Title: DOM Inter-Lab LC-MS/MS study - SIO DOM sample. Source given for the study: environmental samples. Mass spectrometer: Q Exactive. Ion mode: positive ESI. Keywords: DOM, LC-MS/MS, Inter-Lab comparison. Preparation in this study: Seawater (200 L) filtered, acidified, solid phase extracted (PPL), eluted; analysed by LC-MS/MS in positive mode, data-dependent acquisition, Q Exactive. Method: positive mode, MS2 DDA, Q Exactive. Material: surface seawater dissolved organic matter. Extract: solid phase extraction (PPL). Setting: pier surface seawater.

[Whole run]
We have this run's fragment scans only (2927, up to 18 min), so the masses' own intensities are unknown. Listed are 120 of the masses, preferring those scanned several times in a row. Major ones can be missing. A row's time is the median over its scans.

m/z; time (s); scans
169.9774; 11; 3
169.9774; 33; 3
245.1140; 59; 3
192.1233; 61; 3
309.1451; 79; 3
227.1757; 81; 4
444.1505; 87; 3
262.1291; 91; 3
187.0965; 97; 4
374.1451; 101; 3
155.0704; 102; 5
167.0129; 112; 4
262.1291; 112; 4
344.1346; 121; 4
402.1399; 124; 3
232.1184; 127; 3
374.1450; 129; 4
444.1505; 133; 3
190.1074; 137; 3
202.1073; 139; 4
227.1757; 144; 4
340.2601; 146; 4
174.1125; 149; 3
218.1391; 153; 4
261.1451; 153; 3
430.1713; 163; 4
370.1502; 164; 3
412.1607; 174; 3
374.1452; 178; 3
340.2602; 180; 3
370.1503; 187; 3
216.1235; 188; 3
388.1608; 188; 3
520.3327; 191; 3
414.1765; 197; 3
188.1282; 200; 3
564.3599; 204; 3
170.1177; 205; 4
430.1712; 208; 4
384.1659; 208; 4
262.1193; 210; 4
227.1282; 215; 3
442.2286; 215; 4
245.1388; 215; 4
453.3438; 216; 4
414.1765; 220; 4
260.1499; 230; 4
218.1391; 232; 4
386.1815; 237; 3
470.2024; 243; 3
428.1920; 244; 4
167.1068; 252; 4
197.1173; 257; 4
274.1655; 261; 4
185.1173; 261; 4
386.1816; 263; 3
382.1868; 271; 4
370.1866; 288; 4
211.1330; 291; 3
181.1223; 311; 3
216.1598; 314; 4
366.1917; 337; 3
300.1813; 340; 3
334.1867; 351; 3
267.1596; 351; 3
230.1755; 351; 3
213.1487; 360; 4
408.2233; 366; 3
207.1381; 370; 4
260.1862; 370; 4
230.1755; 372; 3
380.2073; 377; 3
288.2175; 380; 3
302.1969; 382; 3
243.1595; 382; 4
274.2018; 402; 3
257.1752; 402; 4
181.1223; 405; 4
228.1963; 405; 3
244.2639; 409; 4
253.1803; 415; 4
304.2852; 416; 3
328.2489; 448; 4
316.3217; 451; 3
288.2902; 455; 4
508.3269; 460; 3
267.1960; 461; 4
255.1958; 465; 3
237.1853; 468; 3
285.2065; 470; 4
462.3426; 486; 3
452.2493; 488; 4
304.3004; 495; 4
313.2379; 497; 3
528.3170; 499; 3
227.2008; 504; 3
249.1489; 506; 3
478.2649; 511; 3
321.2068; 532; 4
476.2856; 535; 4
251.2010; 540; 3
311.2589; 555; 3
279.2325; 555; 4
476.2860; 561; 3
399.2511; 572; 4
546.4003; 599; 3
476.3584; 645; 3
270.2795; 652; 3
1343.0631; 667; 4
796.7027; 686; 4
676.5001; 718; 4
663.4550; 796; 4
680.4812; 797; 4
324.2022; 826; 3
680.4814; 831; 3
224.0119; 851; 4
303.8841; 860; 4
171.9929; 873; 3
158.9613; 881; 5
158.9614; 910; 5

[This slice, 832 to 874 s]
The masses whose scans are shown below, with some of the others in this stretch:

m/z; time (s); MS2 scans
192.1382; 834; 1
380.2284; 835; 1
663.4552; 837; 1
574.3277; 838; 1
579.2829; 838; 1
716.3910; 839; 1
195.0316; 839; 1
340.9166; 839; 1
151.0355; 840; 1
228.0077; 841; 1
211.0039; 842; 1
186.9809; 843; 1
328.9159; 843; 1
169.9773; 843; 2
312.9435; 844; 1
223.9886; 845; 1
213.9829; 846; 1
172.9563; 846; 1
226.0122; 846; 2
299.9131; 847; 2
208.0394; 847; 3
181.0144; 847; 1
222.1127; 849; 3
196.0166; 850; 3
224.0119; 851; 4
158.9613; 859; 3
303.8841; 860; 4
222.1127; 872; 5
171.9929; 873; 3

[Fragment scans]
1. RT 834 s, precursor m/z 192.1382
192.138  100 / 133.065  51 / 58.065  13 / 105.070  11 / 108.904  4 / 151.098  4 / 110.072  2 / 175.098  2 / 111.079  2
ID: Ion formula C12H18NO+; adduct and structure open. Estimated probability 0.91.
Fragment ions: m/z 192.138 C12H18NO+ (precursor); m/z 133.065 C9H9O+; m/z 105.070 C8H9+; m/z 58.065 C3H8N+

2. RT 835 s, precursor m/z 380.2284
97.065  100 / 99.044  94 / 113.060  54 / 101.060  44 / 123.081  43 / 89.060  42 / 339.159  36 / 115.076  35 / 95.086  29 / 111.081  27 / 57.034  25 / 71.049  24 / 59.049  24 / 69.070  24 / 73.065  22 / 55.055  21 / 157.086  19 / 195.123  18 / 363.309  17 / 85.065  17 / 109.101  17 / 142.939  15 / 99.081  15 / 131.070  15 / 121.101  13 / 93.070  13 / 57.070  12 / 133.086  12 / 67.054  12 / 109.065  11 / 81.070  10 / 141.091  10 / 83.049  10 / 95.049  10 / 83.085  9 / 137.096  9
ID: Likely formula C17H30O8 ([M+NH4]+, ion C17H34NO8+). Estimated probability 0.95.
Fragment ions: m/z 195.123 C8H19O5+; m/z 157.086 C8H13O3+; m/z 141.091 C8H13O2+; m/z 137.096 C9H13O+; m/z 133.086 C6H13O3+; m/z 131.070 C6H11O3+; m/z 115.076 C6H11O2+; m/z 113.060 C6H9O2+; m/z 111.081 C7H11O+; m/z 109.101 C8H13+; m/z 109.065 C7H9O+; m/z 101.060 C5H9O2+; m/z 99.081 C6H11O+; m/z 99.044 C5H7O2+; m/z 97.065 C6H9O+; m/z 95.086 C7H11+; m/z 95.049 C6H7O+; m/z 93.070 C7H9+; m/z 89.060 C4H9O2+; m/z 85.065 C5H9O+; m/z 83.085 C6H11+; m/z 83.049 C5H7O+; m/z 81.070 C6H9+; m/z 73.065 C4H9O+; m/z 71.049 C4H7O+; m/z 69.070 C5H9+; m/z 67.054 C5H7+; m/z 59.049 C3H7O+; m/z 57.070 C4H9+; m/z 57.034 C3H5O+; m/z 55.055 C4H7+

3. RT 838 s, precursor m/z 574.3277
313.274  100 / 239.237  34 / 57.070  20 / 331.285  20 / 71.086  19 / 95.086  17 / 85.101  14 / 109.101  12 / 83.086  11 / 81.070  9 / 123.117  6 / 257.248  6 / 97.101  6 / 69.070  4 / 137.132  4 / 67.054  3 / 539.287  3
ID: A weak lead: SQMG 16:0, C25H48O11S, [M+NH4]+. Estimated probability 0.59.
Fragment ions: m/z 331.285 C19H39O4+; m/z 313.274 C19H37O3+; m/z 257.248 C16H33O2+; m/z 239.237 C16H31O+; m/z 123.117 C9H15+; m/z 109.101 C8H13+; m/z 97.101 C7H13+; m/z 95.086 C7H11+; m/z 85.101 C6H13+; m/z 83.086 C6H11+; m/z 81.070 C6H9+; m/z 71.086 C5H11+; m/z 69.070 C5H9+; m/z 57.070 C4H9+

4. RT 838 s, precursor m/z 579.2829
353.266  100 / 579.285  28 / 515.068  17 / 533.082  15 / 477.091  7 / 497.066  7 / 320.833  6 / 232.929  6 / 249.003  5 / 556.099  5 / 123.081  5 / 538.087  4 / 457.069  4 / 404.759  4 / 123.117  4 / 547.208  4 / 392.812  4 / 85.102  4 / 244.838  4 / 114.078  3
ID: Comes out with scan 3, and together they fit one molecule, C25H48O11S, as [M+NH4]+ there and [M+Na]+ here. A weak lead: SQMG 16:0, C25H48O11S, [M+Na]+. This ion alone may not settle the call. Estimated probability 0.55.
Fragment ions: m/z 579.285 C25H48NaO11S+ (precursor); m/z 353.266 C19H38NaO4+; m/z 123.117 C9H15+

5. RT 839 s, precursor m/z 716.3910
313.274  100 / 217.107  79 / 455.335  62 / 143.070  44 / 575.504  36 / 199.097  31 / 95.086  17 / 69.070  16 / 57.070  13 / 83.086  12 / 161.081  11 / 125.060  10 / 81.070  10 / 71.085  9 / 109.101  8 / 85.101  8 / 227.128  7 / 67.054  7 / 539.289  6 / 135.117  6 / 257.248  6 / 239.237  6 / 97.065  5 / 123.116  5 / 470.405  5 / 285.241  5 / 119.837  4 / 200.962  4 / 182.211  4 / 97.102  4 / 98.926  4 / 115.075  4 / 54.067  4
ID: Low-mass fragments fit 143.070 C7H11O3+, 135.117 C10H15+, 125.060 C7H9O2+, 123.116 C9H15+, 109.101 C8H13+, 97.065 C6H9O+, 95.086 C7H11+, 85.101 C6H13+, 83.086 C6H11+, 81.070 C6H9+, 71.085 C5H11+, 69.070 C5H9+, 67.054 C5H7+, 57.070 C4H9+. No formula scored well. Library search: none.

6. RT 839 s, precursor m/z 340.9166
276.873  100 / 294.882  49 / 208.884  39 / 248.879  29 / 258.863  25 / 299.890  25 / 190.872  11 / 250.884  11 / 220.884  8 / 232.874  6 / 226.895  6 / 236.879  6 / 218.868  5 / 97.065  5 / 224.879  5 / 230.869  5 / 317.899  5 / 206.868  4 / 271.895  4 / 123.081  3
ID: Likely inorganic or metal-containing ion. Estimated probability 0.80.

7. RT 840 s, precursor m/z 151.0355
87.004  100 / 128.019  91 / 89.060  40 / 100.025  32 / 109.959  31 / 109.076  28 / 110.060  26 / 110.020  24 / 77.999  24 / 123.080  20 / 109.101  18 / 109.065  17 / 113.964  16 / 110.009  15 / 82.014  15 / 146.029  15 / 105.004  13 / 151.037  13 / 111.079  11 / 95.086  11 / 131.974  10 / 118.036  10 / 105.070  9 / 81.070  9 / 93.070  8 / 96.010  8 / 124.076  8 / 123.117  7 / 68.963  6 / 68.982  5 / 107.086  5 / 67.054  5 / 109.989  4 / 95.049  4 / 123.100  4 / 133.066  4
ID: No formula scored well. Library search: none.

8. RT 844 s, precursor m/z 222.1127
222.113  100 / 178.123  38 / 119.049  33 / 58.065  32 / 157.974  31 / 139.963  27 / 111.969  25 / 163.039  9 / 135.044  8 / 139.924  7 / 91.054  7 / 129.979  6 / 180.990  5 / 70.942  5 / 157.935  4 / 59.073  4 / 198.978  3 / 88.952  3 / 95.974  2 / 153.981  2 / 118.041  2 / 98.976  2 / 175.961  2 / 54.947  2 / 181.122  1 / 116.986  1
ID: Ion formula C12H16NO3+; adduct and structure open. Estimated probability 0.97.
Fragment ions: m/z 222.113 C12H16NO3+ (precursor); m/z 178.123 C11H16NO+; m/z 163.039 C9H7O3+; m/z 135.044 C8H7O2+; m/z 119.049 C8H7O+; m/z 91.054 C7H7+; m/z 58.065 C3H8N+

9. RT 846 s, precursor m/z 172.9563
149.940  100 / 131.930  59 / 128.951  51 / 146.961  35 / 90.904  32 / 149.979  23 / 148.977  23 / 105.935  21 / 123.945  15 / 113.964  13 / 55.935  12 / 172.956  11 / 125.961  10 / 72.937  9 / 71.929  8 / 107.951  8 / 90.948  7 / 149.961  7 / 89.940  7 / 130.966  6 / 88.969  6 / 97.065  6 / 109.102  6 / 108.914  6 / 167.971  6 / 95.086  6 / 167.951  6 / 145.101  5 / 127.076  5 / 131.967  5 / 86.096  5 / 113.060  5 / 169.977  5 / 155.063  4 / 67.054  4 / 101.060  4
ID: No formula scored well. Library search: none.

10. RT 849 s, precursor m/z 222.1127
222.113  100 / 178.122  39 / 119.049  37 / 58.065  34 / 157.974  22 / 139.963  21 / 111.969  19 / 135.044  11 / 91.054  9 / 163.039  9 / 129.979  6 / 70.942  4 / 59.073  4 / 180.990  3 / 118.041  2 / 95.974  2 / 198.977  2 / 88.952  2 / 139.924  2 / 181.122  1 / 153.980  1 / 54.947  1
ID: Ion formula C12H16NO3+; adduct and structure open. Estimated probability 0.97.
Fragment ions: m/z 222.113 C12H16NO3+ (precursor); m/z 178.122 C11H16NO+; m/z 163.039 C9H7O3+; m/z 135.044 C8H7O2+; m/z 119.049 C8H7O+; m/z 91.054 C7H7+; m/z 58.065 C3H8N+

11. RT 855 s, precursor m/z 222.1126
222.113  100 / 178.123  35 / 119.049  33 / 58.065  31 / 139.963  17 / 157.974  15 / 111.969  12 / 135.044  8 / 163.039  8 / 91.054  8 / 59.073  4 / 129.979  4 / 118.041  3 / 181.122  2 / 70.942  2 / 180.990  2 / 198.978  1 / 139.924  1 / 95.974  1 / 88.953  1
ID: Ion formula C12H16NO3+; adduct and structure open. Estimated probability 0.97.
Fragment ions: m/z 222.113 C12H16NO3+ (precursor); m/z 178.123 C11H16NO+; m/z 163.039 C9H7O3+; m/z 135.044 C8H7O2+; m/z 119.049 C8H7O+; m/z 91.054 C7H7+; m/z 58.065 C3H8N+

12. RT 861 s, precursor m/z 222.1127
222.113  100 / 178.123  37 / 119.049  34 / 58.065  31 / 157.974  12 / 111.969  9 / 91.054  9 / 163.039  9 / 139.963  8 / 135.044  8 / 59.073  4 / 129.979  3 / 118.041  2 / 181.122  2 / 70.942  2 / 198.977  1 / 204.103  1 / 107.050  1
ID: Ion formula C12H16NO3+; adduct and structure open. Estimated probability 0.97.
Fragment ions: m/z 222.113 C12H16NO3+ (precursor); m/z 178.123 C11H16NO+; m/z 163.039 C9H7O3+; m/z 135.044 C8H7O2+; m/z 119.049 C8H7O+; m/z 91.054 C7H7+; m/z 58.065 C3H8N+

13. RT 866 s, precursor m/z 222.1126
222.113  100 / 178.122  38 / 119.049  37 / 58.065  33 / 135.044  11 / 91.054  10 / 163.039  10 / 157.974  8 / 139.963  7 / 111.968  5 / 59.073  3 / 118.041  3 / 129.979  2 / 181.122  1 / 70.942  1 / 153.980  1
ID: Ion formula C12H16NO3+; adduct and structure open. Estimated probability 1.00.
Fragment ions: m/z 222.113 C12H16NO3+ (precursor); m/z 178.122 C11H16NO+; m/z 163.039 C9H7O3+; m/z 135.044 C8H7O2+; m/z 119.049 C8H7O+; m/z 91.054 C7H7+; m/z 58.065 C3H8N+

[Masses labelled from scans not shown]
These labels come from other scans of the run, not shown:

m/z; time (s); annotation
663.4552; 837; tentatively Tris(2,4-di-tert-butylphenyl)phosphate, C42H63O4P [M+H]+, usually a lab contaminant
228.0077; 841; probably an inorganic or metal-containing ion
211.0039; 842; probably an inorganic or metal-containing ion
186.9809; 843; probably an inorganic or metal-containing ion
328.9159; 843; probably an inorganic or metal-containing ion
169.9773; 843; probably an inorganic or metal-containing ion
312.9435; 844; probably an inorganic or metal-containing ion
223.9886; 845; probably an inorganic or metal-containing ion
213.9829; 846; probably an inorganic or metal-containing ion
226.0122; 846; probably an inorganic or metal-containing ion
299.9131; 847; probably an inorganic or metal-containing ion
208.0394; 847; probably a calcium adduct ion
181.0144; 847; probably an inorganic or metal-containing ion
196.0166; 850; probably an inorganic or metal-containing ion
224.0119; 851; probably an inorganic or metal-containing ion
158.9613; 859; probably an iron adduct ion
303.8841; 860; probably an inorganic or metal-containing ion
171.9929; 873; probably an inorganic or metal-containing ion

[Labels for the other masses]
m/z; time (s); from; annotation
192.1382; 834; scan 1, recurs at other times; C12H18NO+ (perhaps background, or a peak's tail)
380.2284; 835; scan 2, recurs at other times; probably C17H30O8 [M+NH4]+ (perhaps background, or a peak's tail)
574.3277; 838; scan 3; tentatively SQMG 16:0, C25H48O11S [M+NH4]+
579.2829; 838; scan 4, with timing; probably [M+Na]+ of the molecule that gives 574.3277 (tentatively SQMG 16:0)
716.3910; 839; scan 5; unknown
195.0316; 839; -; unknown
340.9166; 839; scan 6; probably an inorganic or metal-containing ion
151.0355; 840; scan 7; unknown
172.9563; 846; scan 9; unknown
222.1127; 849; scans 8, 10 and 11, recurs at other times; C12H16NO3+ (perhaps background, or a peak's tail)
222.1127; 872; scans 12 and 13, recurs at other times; C12H16NO3+ (perhaps background, or a peak's tail)

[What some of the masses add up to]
- At 838 s, 2 masses probably come from one molecule, tentatively SQMG 16:0 (C25H48O11S): 574.3277 [M+NH4]+ and 579.2829 [M+Na]+.